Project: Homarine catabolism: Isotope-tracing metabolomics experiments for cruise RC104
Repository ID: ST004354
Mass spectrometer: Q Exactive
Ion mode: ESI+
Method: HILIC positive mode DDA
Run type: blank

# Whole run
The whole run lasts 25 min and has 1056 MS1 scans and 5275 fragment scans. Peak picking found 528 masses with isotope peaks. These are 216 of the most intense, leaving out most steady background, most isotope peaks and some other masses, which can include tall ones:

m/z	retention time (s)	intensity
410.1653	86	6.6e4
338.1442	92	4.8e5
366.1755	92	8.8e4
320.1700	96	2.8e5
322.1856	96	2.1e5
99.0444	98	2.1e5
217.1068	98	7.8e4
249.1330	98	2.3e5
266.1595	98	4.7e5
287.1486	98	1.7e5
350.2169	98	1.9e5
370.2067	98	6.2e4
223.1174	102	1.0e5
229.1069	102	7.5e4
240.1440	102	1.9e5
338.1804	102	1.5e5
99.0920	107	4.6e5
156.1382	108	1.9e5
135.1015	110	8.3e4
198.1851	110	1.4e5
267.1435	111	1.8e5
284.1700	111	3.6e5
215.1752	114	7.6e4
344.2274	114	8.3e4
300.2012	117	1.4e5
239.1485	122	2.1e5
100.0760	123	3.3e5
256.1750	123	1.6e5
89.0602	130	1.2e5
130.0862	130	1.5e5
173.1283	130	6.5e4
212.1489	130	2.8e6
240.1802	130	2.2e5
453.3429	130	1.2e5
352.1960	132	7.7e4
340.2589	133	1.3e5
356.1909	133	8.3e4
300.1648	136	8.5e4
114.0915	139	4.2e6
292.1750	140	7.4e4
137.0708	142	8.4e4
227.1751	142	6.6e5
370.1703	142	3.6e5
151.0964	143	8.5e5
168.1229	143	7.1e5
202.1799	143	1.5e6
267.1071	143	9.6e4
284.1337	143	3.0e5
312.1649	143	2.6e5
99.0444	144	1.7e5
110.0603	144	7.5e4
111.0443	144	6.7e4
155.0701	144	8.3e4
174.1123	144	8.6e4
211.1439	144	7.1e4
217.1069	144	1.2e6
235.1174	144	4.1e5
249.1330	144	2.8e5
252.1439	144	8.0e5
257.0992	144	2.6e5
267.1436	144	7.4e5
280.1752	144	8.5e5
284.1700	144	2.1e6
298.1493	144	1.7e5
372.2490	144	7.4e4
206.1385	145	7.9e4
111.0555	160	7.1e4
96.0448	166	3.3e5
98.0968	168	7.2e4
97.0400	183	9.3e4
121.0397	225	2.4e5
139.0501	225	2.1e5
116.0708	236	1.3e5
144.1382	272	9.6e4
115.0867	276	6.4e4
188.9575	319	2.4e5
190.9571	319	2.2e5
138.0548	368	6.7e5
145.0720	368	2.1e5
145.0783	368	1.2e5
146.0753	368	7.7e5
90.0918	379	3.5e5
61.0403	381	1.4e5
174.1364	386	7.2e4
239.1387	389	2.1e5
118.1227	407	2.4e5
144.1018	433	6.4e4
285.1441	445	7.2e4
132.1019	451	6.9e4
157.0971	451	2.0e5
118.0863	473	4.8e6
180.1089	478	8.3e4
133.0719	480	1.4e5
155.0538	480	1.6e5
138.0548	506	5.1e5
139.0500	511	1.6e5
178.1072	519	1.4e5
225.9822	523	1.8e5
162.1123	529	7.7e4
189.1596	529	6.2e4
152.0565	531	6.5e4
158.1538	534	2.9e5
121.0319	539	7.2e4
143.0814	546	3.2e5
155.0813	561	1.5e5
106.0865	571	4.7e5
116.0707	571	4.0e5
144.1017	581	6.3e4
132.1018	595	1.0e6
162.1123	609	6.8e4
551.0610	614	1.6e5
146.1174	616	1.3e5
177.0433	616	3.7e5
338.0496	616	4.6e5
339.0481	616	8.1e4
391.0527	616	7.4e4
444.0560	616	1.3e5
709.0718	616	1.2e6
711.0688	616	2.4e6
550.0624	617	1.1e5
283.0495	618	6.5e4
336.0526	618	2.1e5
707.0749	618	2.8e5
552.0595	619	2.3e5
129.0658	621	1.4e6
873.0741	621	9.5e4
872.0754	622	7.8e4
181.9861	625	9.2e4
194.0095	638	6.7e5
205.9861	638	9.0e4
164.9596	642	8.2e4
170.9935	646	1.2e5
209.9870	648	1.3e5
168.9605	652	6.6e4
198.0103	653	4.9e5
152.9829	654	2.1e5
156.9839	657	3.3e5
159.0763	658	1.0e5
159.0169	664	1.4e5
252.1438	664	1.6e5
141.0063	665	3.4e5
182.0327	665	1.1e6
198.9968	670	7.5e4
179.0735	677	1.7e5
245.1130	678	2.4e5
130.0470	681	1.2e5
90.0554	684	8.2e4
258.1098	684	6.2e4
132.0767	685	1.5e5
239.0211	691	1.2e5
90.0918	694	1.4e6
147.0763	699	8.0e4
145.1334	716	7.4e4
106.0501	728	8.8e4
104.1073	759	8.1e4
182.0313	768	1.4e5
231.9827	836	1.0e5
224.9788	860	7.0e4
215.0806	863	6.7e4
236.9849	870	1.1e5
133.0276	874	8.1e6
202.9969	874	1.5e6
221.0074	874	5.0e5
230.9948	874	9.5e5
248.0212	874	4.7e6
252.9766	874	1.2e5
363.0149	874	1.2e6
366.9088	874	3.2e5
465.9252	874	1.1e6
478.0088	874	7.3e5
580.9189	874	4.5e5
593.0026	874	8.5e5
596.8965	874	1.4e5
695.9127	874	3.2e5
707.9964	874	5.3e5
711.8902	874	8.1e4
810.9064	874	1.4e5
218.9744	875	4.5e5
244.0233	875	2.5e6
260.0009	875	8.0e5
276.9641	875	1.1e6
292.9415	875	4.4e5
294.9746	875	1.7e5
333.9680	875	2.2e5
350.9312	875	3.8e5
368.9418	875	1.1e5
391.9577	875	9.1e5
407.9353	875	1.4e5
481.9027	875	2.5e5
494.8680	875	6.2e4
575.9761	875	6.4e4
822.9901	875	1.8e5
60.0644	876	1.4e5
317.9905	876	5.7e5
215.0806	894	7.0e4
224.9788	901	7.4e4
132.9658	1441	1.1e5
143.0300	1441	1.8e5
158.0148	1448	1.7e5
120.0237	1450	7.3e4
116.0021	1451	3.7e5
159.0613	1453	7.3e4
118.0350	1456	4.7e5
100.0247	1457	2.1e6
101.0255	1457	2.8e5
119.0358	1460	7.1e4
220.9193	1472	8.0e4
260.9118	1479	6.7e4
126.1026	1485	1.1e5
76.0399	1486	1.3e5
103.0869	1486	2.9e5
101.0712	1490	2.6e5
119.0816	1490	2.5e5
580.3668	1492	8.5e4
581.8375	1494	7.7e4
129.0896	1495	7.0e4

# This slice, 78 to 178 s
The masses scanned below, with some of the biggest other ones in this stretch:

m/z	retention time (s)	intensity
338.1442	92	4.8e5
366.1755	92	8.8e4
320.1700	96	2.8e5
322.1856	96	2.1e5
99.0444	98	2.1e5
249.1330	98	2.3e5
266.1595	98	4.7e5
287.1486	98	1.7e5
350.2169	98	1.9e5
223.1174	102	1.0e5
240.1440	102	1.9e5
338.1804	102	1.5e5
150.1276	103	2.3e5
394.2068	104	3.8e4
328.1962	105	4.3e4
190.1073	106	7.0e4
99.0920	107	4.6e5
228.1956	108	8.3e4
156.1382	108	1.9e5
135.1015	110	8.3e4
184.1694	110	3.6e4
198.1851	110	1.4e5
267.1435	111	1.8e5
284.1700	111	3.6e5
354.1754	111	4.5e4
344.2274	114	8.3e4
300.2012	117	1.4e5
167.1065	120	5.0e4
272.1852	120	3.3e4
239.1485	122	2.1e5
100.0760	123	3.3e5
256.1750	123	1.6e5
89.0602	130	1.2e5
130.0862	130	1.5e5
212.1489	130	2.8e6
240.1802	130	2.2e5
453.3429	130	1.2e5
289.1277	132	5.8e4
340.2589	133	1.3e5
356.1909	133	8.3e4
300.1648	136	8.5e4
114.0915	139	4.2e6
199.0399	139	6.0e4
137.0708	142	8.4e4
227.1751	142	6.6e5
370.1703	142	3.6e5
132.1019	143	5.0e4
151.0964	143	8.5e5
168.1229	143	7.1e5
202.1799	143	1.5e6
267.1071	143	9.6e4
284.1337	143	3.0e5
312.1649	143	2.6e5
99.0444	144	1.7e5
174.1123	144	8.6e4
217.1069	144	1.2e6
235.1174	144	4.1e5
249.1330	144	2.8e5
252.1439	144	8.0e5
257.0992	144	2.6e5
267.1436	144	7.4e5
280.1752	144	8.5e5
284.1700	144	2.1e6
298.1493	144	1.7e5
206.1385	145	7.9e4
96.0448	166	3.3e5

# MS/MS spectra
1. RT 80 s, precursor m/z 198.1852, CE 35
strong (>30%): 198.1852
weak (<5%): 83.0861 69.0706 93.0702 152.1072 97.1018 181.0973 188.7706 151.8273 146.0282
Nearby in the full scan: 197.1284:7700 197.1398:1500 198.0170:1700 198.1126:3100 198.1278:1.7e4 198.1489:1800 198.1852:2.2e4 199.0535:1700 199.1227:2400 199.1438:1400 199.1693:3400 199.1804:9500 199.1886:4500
Composition C12H24NO+; not identified further.
Annotated peaks:
- 198.1852 = precursor
- 97.1018 = C7H13+
- 93.0702 = C7H9+
- 83.0861 = C6H11+
- 69.0706 = C5H9+

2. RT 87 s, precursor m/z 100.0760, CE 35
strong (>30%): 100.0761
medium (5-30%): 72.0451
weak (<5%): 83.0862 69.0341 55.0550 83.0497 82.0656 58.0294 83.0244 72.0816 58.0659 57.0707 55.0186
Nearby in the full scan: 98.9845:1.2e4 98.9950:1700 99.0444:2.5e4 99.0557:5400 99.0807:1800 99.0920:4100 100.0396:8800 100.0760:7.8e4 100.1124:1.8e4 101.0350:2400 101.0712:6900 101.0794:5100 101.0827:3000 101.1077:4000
Ion C5H10NO+, likely [M+H]+ of C5H9NO; structure open.
Possible structures for C5H9NO [M+H]+ (probability):
- Butyl isocyanate, CCCCN=C=O (0.17)
- 4-ethylazetidin-2-one, CCC1CC(=O)N1 (0.07)
- none of these (0.76)
Annotated peaks:
- 100.0761 = precursor
- 83.0497 = C5H7O+
- 82.0656 = C5H8N+
- 72.0816 = C4H10N+
- 72.0451 = C3H6NO+
- 69.0341 = C4H5O+
- 58.0659 = C3H8N+
- 58.0294 = C2H4NO+
- 57.0707 = C4H9+
- 55.0550 = C4H7+
- 55.0186 = C3H3O+

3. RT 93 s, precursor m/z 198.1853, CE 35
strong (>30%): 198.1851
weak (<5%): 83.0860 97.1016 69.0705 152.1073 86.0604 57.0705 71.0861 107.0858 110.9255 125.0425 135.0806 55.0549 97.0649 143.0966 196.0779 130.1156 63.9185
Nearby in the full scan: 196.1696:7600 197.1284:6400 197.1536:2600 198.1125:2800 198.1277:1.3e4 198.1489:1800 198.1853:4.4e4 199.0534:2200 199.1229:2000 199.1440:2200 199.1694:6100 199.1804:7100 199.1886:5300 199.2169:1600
Composition C12H24NO+; not identified further.
Possible structures for C12H23NO [M+H]+ (probability):
- N-Octyl-2-pyrrolidone, CCCCCCCCN1CCCC1=O (0.27)
- 2,4-dimethyldec-2-enamide, CCCCCCC(C)C=C(C)C(N)=O (0.03)
- none of these (0.70)
Annotated peaks:
- 198.1851 = precursor
- 107.0858 = C8H11+
- 97.1016 = C7H13+
- 97.0649 = C6H9O+
- 86.0604 = C4H8NO+
- 83.0860 = C6H11+
- 71.0861 = C5H11+
- 69.0705 = C5H9+
- 57.0705 = C4H9+
- 55.0549 = C4H7+

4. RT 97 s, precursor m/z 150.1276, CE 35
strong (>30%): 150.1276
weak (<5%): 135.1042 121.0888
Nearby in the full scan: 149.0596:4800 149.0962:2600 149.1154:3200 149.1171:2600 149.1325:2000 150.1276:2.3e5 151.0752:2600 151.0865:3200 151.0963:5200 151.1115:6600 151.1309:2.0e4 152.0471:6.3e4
Composition C10H16N+; not identified further.
Annotated peaks:
- 150.1276 = precursor
- 135.1042 = C9H13N+•
- 121.0888 = C8H11N+•

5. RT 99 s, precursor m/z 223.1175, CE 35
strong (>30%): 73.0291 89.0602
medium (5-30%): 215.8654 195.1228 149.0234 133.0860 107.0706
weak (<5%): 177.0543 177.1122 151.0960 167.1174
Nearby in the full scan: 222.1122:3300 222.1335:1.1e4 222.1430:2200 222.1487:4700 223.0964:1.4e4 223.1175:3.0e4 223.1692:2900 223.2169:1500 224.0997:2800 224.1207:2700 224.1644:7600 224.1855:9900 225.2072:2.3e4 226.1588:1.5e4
Composition C9H19O6+; not identified further.
Annotated peaks:
- 195.1228 = C8H19O5+
- 133.0860 = C6H13O3+
- 107.0706 = C4H11O3+
- 89.0602 = C4H9O2+
- 73.0291 = C3H5O2+

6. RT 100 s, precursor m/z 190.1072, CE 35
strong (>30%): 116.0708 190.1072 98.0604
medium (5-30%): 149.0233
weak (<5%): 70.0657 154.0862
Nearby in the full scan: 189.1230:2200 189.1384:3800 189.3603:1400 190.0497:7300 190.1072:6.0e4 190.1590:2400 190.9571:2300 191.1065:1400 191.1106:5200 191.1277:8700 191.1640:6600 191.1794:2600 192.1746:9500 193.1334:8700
Composition C8H16NO4+; not identified further.
Annotated peaks:
- 190.1072 = precursor
- 116.0708 = C5H10NO2+
- 98.0604 = C5H8NO+

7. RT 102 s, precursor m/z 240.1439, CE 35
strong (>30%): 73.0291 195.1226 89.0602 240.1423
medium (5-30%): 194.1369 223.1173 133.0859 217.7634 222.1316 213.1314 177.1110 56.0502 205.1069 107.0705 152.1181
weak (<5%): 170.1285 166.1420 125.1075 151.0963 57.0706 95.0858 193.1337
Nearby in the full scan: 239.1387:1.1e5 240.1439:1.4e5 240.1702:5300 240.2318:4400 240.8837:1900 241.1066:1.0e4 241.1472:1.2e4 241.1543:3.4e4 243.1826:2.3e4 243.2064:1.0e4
[M+NH4]+ of C9H18O6, probably 2-[2-[2-(2-hydroxyethoxy)ethoxy]ethoxy]ethyl formate, O=COCCOCCOCCOCCO. Class: Carboxylic acids and derivatives.
Possible structures for C9H18O6 [M+NH4]+ (probability):
- 2-[2-[2-(2-hydroxyethoxy)ethoxy]ethoxy]ethyl formate, O=COCCOCCOCCOCCO (0.74)
- none of these (0.26)
Annotated peaks:
- 240.1423 = precursor
- 223.1173 = C9H19O6+
- 205.1069 = C9H17O5+
- 195.1226 = C8H19O5+
- 151.0963 = C6H15O4+
- 133.0859 = C6H13O3+ (*CCOCCOCCO)
- 107.0705 = C4H11O3+
- 89.0602 = C4H9O2+ (*CCOCCO)
- 73.0291 = C3H5O2+

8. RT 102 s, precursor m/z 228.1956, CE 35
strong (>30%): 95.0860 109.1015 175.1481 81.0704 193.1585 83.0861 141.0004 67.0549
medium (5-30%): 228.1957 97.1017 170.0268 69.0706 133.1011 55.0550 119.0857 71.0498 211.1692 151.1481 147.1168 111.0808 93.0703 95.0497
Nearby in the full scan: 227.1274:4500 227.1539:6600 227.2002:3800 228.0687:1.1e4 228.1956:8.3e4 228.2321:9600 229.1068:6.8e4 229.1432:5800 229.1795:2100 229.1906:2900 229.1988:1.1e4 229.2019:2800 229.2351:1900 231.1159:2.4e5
Composition C13H26NO2+; not identified further.
Annotated peaks:
- 228.1957 = precursor
- 211.1692 = C13H23O2+
- 193.1585 = C13H21O+
- 175.1481 = C13H19+
- 151.1481 = C11H19+
- 147.1168 = C11H15+
- 133.1011 = C10H13+
- 119.0857 = C9H11+
- 111.0808 = C7H11O+
- 109.1015 = C8H13+
- 97.1017 = C7H13+
- 95.0860 = C7H11+
- 95.0497 = C6H7O+
- 93.0703 = C7H9+
- 83.0861 = C6H11+
- 81.0704 = C6H9+
- 71.0498 = C4H7O+
- 69.0706 = C5H9+
- 67.0549 = C5H7+
- 55.0550 = C4H7+

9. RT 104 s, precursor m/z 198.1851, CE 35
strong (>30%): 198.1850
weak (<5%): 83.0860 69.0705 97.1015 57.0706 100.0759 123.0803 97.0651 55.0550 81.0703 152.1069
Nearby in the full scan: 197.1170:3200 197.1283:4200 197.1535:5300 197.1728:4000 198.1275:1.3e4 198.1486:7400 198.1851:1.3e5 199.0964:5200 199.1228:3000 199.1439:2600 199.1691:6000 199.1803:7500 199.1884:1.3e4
Composition C12H24NO+; not identified further.
Possible structures (probability):
- Azacyclotridecan-2-one, O=C1CCCCCCCCCCCN1 as [M+H]+ (0.06)
- 12-Aminododecanoic acid, NCCCCCCCCCCCC(=O)O as [M+H-H2O]+ (0.04)
- none of these (0.90)
Annotated peaks:
- 198.1850 = precursor
- 100.0759 = C5H10NO+
- 97.1015 = C7H13+
- 97.0651 = C6H9O+
- 83.0860 = C6H11+
- 81.0703 = C6H9+
- 69.0705 = C5H9+
- 57.0706 = C4H9+
- 55.0550 = C4H7+

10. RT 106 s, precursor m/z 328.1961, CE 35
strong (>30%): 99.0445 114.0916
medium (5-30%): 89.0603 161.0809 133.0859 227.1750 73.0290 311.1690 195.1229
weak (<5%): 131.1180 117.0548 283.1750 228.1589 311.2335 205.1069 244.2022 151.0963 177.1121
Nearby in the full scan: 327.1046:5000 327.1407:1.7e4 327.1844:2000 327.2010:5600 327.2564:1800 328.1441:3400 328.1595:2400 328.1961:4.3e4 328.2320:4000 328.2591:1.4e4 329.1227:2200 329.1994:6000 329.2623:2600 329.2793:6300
Composition C13H30NO8+; not identified further.
Annotated peaks:
- 195.1229 = C8H19O5+
- 161.0809 = C7H13O4+
- 133.0859 = C6H13O3+
- 99.0445 = C5H7O2+
- 89.0603 = C4H9O2+
- 73.0290 = C3H5O2+

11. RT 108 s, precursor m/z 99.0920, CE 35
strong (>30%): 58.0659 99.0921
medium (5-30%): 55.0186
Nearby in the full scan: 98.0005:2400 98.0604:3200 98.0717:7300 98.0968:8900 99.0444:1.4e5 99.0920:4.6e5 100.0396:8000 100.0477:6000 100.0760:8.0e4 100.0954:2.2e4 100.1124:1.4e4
Composition C5H11N2+; not identified further.
Annotated peaks:
- 99.0921 = precursor
- 58.0659 = C3H8N+

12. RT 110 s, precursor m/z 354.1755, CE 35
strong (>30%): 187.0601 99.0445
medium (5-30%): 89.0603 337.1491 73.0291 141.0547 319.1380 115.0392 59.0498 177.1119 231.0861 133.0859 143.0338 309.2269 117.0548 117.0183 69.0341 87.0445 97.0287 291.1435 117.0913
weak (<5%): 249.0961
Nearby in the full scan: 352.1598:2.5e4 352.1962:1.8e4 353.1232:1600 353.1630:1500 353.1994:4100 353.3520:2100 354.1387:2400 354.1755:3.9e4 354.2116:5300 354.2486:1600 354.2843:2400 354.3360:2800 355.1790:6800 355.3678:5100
Ion C14H28NO9+, likely [M+NH4]+ of C14H24O9; structure open.
Annotated peaks:
- 337.1491 = C14H25O9+
- 187.0601 = C8H11O5+
- 177.1119 = C8H17O4+
- 143.0338 = C6H7O4+
- 141.0547 = C7H9O3+
- 133.0859 = C6H13O3+
- 117.0913 = C6H13O2+
- 117.0548 = C5H9O3+
- 117.0183 = C4H5O4+
- 115.0392 = C5H7O3+
- 99.0445 = C5H7O2+
- 97.0287 = C5H5O2+
- 89.0603 = C4H9O2+
- 87.0445 = C4H7O2+
- 73.0291 = C3H5O2+
- 69.0341 = C4H5O+
- 59.0498 = C3H7O+

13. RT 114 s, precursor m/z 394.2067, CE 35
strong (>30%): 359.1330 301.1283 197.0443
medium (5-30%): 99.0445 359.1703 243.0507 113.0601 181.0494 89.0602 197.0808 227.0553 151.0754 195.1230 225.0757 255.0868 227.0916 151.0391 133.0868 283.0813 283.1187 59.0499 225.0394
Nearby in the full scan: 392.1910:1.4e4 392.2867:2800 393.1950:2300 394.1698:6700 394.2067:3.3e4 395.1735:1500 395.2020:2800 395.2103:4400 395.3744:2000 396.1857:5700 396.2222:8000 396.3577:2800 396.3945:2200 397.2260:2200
Losses from the precursor: H2O + NH3 to 359.1703. Fragments with one fitting formula: 133.0868 C6H13O3+, 113.0601 C6H9O2+, 99.0445 C5H7O2+, 89.0602 C4H9O2+. Commonly read as 133.0868 (polyethylene glycol unit), 89.0602 (polyethylene glycol unit), though other structures fit.

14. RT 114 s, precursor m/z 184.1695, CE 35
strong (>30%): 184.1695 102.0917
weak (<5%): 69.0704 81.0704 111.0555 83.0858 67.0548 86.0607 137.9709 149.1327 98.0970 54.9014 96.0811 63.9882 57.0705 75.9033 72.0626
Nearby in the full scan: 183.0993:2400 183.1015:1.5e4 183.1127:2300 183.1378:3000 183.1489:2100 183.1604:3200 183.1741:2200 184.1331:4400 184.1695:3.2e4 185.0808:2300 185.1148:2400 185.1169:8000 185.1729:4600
Composition C11H22NO+; not identified further.
Annotated peaks:
- 184.1695 = precursor
- 149.1327 = C11H17+
- 102.0917 = C5H12NO+
- 98.0970 = C6H12N+
- 96.0811 = C6H10N+
- 86.0607 = C4H8NO+
- 83.0858 = C6H11+
- 81.0704 = C6H9+
- 69.0704 = C5H9+
- 67.0548 = C5H7+
- 57.0705 = C4H9+

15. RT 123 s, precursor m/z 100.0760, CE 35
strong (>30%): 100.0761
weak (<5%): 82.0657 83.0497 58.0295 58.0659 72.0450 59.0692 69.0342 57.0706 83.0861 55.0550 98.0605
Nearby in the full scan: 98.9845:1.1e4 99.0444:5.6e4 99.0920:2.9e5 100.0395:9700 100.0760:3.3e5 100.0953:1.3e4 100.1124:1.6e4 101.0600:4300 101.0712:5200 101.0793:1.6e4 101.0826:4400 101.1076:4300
Composition C5H10NO+; not identified further. Possibly formed in the source.
Annotated peaks:
- 100.0761 = precursor
- 83.0497 = C5H7O+
- 82.0657 = C5H8N+
- 72.0450 = C3H6NO+
- 69.0342 = C4H5O+
- 58.0659 = C3H8N+
- 58.0295 = C2H4NO+
- 57.0706 = C4H9+
- 55.0550 = C4H7+

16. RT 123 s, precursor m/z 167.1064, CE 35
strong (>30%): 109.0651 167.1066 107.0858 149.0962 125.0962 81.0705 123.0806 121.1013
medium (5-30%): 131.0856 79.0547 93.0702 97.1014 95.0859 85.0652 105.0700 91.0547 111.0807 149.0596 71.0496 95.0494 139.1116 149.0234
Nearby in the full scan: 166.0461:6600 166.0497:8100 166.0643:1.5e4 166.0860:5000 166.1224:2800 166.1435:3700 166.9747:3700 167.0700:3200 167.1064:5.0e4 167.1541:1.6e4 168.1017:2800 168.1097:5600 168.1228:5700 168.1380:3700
Ion C10H15O2+, likely [M+H]+ of C10H14O2; structure open.
Annotated peaks:
- 167.1066 = precursor
- 149.0962 = C10H13O+
- 139.1116 = C9H15O+
- 131.0856 = C10H11+
- 125.0962 = C8H13O+
- 123.0806 = C8H11O+
- 121.1013 = C9H13+
- 111.0807 = C7H11O+
- 109.0651 = C7H9O+
- 107.0858 = C8H11+
- 105.0700 = C8H9+
- 97.1014 = C7H13+
- 95.0859 = C7H11+
- 95.0494 = C6H7O+
- 93.0702 = C7H9+
- 91.0547 = C7H7+
- 85.0652 = C5H9O+
- 81.0705 = C6H9+
- 79.0547 = C6H7+
- 71.0496 = C4H7O+

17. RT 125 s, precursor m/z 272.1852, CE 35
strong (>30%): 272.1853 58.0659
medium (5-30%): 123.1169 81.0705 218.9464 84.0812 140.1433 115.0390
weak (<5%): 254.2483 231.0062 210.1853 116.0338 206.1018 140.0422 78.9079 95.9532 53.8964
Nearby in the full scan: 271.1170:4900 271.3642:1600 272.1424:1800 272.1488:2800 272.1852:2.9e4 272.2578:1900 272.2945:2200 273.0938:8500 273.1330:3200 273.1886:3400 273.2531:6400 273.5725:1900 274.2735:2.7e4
Ion C14H26NO4+, likely [M+H]+ of C14H25NO4; structure open. Class: Fatty Acyls.
Possible structures for C14H25NO4 [M+H]+ (probability):
- COC(=O)CCC(=O)OC1CC(C)(C)NC(C)(C)C1 (0.25)
- CC1(C)CC(OC(=O)CCCC(=O)O)CC(C)(C)N1 (0.23)
- CC(CC(=O)OC1CC(C)(C)NC(C)(C)C1)C(=O)O (0.04)
- none of these (0.48)
Annotated peaks:
- 272.1853 = precursor
- 140.1433 = C9H18N+
- 123.1169 = C9H15+
- 115.0390 = C5H7O3+
- 84.0812 = C5H10N+
- 81.0705 = C6H9+
- 58.0659 = C3H8N+

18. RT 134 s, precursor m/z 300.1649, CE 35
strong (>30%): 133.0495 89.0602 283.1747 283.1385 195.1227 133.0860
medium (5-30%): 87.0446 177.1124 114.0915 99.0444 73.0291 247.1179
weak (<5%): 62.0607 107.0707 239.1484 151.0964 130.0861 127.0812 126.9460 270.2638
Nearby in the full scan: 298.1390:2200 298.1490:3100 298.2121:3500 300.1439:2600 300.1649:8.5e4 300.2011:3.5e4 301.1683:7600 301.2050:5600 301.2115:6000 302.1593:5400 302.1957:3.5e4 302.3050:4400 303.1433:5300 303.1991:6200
Ion C11H26NO8+, likely [M+NH4]+ of C11H22O8; structure open.
Possible structures for C11H22O8 [M+NH4]+ (probability):
- O=C(OCCOCCOCCOCCO)C(O)CO (in silico) (0.16)
- O=C(O)OCCOCCOCCOCCOCCO (0.06)
- none of these (0.78)
Annotated peaks:
- 283.1385 = C11H23O8+
- 247.1179 = C11H19O6+
- 195.1227 = C8H19O5+
- 177.1124 = C8H17O4+
- 133.0860 = C6H13O3+
- 133.0495 = C5H9O4+
- 99.0444 = C5H7O2+
- 89.0602 = C4H9O2+
- 87.0446 = C4H7O2+
- 73.0291 = C3H5O2+

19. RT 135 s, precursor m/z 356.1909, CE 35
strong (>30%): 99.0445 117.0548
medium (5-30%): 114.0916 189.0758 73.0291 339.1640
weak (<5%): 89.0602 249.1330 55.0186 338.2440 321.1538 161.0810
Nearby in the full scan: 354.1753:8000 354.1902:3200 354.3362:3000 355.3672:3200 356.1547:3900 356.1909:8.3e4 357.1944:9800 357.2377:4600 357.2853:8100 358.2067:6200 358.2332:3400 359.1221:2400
Composition C14H30NO9+; not identified further.
Annotated peaks:
- 249.1330 = C11H21O6+
- 189.0758 = C8H13O5+
- 117.0548 = C5H9O3+
- 99.0445 = C5H7O2+
- 89.0602 = C4H9O2+
- 73.0291 = C3H5O2+
- 55.0186 = C3H3O+

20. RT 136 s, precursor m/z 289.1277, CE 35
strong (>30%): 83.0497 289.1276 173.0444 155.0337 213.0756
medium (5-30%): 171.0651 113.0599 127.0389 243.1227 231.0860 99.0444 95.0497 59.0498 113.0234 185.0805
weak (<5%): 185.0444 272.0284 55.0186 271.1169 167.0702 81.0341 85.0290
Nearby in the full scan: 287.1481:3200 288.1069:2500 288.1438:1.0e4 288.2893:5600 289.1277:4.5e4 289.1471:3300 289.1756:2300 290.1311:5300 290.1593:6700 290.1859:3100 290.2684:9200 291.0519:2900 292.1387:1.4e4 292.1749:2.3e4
Ion C13H21O7+, likely [M+H]+ of C13H20O7; structure open.
Possible structures for C13H20O7 [M+H]+ (probability):
- CC1(C)OCC(C2OC(=O)C3(CO)OC(C)(C)OC23)O1 (0.20)
- CC1(C)OC2OC(COC=O)C3OC(C)(C)OC3C2O1 (0.08)
- CC1(C)OCC(C2OC(=O)C(O)C3OC(C)(C)OC23)O1 (0.07)
- none of these (0.65)
Annotated peaks:
- 289.1276 = precursor
- 243.1227 = C12H19O5+
- 231.0860 = C10H15O6+
- 213.0756 = C10H13O5+
- 185.0805 = C9H13O4+
- 185.0444 = C8H9O5+
- 173.0444 = C7H9O5+
- 171.0651 = C8H11O4+
- 155.0337 = C7H7O4+
- 127.0389 = C6H7O3+
- 113.0599 = C6H9O2+
- 113.0234 = C5H5O3+
- 99.0444 = C5H7O2+
- 95.0497 = C6H7O+
- 83.0497 = C5H7O+
- 59.0498 = C3H7O+

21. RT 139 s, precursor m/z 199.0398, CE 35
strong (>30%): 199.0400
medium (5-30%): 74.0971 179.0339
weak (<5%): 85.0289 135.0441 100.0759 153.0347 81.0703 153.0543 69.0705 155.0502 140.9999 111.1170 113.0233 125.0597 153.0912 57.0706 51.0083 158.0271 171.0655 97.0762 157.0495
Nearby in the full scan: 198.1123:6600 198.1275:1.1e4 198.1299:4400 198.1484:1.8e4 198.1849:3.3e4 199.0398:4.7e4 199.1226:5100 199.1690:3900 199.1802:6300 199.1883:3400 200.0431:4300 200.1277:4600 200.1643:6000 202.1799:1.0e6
Best ion formula, uncertain: C7H12NaO3S+. This ion alone may not settle the call.

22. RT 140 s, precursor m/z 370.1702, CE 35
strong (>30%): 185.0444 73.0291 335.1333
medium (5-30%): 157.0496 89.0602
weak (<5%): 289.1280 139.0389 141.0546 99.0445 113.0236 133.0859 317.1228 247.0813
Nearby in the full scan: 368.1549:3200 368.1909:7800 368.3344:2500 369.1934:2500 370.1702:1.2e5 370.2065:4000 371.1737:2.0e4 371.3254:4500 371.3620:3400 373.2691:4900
Ion C14H28NO10+, likely [M+NH4]+ of C14H24O10; structure open.
Annotated peaks:
- 289.1280 = C13H21O7+
- 185.0444 = C8H9O5+
- 157.0496 = C7H9O4+
- 89.0602 = C4H9O2+
- 73.0291 = C3H5O2+

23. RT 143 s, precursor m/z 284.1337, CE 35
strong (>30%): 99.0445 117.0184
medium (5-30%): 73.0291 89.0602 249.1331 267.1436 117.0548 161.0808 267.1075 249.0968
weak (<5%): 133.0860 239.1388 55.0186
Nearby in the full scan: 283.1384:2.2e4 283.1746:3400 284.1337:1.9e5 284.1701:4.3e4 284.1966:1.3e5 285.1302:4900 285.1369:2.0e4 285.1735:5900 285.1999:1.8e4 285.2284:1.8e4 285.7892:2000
Composition C10H22NO8+; not identified further.
Annotated peaks:
- 267.1075 = C10H19O8+
- 249.0968 = C10H17O7+
- 161.0808 = C7H13O4+
- 133.0860 = C6H13O3+
- 117.0548 = C5H9O3+
- 117.0184 = C4H5O4+
- 99.0445 = C5H7O2+
- 89.0602 = C4H9O2+
- 73.0291 = C3H5O2+

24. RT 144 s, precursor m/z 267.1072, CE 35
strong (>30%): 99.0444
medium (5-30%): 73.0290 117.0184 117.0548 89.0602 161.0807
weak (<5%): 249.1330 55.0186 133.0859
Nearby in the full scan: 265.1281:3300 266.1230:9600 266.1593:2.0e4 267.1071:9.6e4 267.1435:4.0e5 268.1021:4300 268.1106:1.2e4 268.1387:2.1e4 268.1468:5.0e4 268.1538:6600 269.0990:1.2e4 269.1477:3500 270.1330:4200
Best ion formula, uncertain: C10H19O8+. The spectrum may be mixed.
Possible structures for C10H18O8 [M+H]+ (probability):
- 2-(4,5-dihydroxyoxan-3-yl)oxyoxane-3,4,5-triol, OC1COCC(OC2OCC(O)C(O)C2O)C1O (0.15)
- COCC(COC1OCC(O)C(O)C1O)OC=O (0.05)
- none of these (0.80)
Annotated peaks:
- 161.0807 = C7H13O4+
- 117.0548 = C5H9O3+
- 117.0184 = C4H5O4+
- 99.0444 = C5H7O2+
- 89.0602 = C4H9O2+
- 73.0290 = C3H5O2+
- 55.0186 = C3H3O+

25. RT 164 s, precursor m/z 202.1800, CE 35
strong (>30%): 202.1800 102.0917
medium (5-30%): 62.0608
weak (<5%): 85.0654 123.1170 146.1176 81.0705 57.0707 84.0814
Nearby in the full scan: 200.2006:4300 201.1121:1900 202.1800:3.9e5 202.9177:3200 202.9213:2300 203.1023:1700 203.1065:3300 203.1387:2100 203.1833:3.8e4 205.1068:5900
C11H23NO2, seen as [M+H]+. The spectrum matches 4-Hydroxy-1-(2-hydroxyethyl)-2,2,6,6-tetramethylpiperidine, CC1(C)CC(O)CC(C)(C)N1CCO (MSI level 2).
Annotated peaks:
- 202.1800 = precursor
- 146.1176 = C7H16NO2+
- 123.1170 = C9H15+
- 102.0917 = C5H12NO+
- 85.0654 = C5H9O+
- 84.0814 = C5H10N+ tetrahydropyridinium (piperidine type)
- 81.0705 = C6H9+
- 62.0608 = C2H8NO+

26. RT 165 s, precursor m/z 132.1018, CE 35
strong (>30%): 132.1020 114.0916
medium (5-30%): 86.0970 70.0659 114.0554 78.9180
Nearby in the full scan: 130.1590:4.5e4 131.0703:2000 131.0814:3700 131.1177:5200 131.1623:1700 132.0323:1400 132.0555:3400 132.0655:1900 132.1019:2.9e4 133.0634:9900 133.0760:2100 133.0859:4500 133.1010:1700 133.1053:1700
Ion C6H14NO2+, likely [M+H]+ of C6H13NO2; structure open.
Possible structures for C6H13NO2 [M+H]+ (probability):
- 4-(2-Hydroxyethyl)morpholine, OCCN1CCOCC1 (0.37)
- none of these (0.63)
Annotated peaks:
- 132.1020 = precursor
- 114.0916 = C6H12NO+
- 86.0970 = C5H12N+
- 70.0659 = C4H8N+

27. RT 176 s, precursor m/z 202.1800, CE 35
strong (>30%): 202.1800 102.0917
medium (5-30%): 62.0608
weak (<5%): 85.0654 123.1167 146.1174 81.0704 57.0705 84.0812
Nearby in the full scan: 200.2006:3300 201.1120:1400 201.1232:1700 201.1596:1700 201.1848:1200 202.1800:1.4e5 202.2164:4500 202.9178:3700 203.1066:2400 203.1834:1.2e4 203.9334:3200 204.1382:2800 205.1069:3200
[M+H]+ of 4-Hydroxy-1-(2-hydroxyethyl)-2,2,6,6-tetramethylpiperidine (C11H23NO2); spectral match. CC1(C)CC(O)CC(C)(C)N1CCO.
Annotated peaks:
- 202.1800 = precursor
- 146.1174 = C7H16NO2+
- 123.1167 = C9H15+
- 102.0917 = C5H12NO+
- 85.0654 = C5H9O+
- 84.0812 = C5H10N+ tetrahydropyridinium (piperidine type)
- 81.0704 = C6H9+
- 62.0608 = C2H8NO+

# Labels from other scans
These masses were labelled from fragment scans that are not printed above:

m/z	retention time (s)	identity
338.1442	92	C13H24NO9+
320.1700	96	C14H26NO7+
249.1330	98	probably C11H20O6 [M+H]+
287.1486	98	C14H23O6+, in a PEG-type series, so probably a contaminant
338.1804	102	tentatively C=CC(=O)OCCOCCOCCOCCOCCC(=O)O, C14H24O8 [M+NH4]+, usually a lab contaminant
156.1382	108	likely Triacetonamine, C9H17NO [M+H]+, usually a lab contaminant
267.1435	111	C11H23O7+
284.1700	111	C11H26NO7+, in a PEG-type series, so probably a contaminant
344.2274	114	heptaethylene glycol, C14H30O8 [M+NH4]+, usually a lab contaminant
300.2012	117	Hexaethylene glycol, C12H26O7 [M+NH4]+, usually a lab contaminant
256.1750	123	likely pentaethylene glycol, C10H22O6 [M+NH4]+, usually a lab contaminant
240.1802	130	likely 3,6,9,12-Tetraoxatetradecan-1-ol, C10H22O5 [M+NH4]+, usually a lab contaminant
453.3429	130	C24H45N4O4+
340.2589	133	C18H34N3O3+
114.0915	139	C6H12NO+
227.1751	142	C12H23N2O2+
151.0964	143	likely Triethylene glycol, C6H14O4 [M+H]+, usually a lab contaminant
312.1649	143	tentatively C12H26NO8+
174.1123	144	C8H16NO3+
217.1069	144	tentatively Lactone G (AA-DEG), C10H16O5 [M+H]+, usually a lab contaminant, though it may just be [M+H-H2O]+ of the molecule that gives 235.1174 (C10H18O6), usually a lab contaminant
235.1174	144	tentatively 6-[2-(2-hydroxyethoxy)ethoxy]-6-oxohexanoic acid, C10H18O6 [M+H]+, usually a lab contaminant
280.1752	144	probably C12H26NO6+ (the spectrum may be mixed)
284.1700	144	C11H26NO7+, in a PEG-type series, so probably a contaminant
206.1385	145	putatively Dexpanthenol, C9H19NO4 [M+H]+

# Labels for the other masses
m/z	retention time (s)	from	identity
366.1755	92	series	likely a PEG-type polymer or detergent, in a series with steps of C2H4O
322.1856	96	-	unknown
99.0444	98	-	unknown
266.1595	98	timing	probably [M+NH4]+ of the molecule that gives 249.1330 (C11H20O6)
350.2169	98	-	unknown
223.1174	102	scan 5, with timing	probably [M+H]+ of the molecule that gives 240.1440 (C9H18O6), usually a lab contaminant
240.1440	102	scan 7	likely 2-[2-[2-(2-hydroxyethoxy)ethoxy]ethoxy]ethyl formate, C9H18O6 [M+NH4]+, usually a lab contaminant
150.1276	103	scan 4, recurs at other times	C10H16N+ (perhaps background, or a peak's tail)
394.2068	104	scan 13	unknown
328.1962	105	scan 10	C13H30NO8+, in a PEG-type series, so probably a contaminant
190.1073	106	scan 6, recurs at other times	C8H16NO4+ (perhaps background, or a peak's tail)
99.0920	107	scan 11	C5H11N2+
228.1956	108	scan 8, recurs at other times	C13H26NO2+ (perhaps background, or a peak's tail)
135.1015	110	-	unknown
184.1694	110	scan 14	C11H22NO+
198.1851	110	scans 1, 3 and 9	C12H24NO+
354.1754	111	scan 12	probably C14H24O9 [M+NH4]+
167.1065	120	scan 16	probably C10H14O2 [M+H]+
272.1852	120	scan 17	probably C14H25NO4 [M+H]+
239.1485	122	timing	probably [M+H]+ of the molecule that gives 256.1750 (likely pentaethylene glycol), usually a lab contaminant
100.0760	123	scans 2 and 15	probably C5H9NO [M+H]+
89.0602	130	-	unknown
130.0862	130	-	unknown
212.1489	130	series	likely a PEG-type polymer or detergent, in a series with steps of C2H4O
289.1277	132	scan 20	probably C13H20O7 [M+H]+
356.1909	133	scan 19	C14H30NO9+
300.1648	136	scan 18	probably C11H22O8 [M+NH4]+
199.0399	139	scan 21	tentatively C7H12NaO3S+
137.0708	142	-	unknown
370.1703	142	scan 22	probably C14H24O10 [M+NH4]+
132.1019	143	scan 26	probably C6H13NO2 [M+H]+
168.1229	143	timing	probably [M+NH4]+ of the molecule that gives 151.0964 (likely Triethylene glycol), usually a lab contaminant
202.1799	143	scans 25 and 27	putatively 4-Hydroxy-1-(2-hydroxyethyl)-2,2,6,6-tetramethylpiperidine, C11H23NO2 [M+H]+, usually a lab contaminant
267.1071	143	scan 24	tentatively C10H19O8+ (the spectrum may be mixed)
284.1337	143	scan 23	C10H22NO8+
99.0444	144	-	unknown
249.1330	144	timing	probably [M+H-H2O]+ of the molecule that gives 284.1700 (C11H22O7), in a PEG-type series, so probably a contaminant
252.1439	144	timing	probably [M+NH4]+ of the molecule that gives 235.1174 (C10H18O6), usually a lab contaminant
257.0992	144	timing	probably [M+Na]+ of the molecule that gives 235.1174 (C10H18O6), usually a lab contaminant
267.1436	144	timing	probably [M+H]+ of the molecule that gives 284.1700 (C11H22O7), in a PEG-type series, so probably a contaminant
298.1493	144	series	likely a PEG-type polymer or detergent, in a series with steps of C2H4O
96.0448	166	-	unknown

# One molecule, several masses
- At 98 s, 2 masses probably come from one molecule, C11H20O6: 249.1330 [M+H]+ and 266.1595 [M+NH4]+.
- At 102 s, 2 masses probably come from one molecule, likely 2-[2-[2-(2-hydroxyethoxy)ethoxy]ethoxy]ethyl formate (C9H18O6), usually a lab contaminant: 240.1440 [M+NH4]+ and 223.1174 [M+H]+.
- At 123 s, 2 masses probably come from one molecule, likely pentaethylene glycol (C10H22O6), usually a lab contaminant: 256.1750 [M+NH4]+ and 239.1485 [M+H]+.
- At 143 s, 2 masses probably come from one molecule, likely Triethylene glycol (C6H14O4), usually a lab contaminant: 151.0964 [M+H]+ and 168.1229 [M+NH4]+.
- At 144 s, 3 masses probably come from one molecule, tentatively 6-[2-(2-hydroxyethoxy)ethoxy]-6-oxohexanoic acid (C10H18O6), usually a lab contaminant: 235.1174 [M+H]+, 257.0992 [M+Na]+ and 252.1439 [M+NH4]+.
- At 144 s, 3 masses probably come from one molecule, C11H22O7, in a PEG-type series, so probably a contaminant: 284.1700 [M+NH4]+, 267.1436 [M+H]+ and 249.1330 [M+H-H2O]+.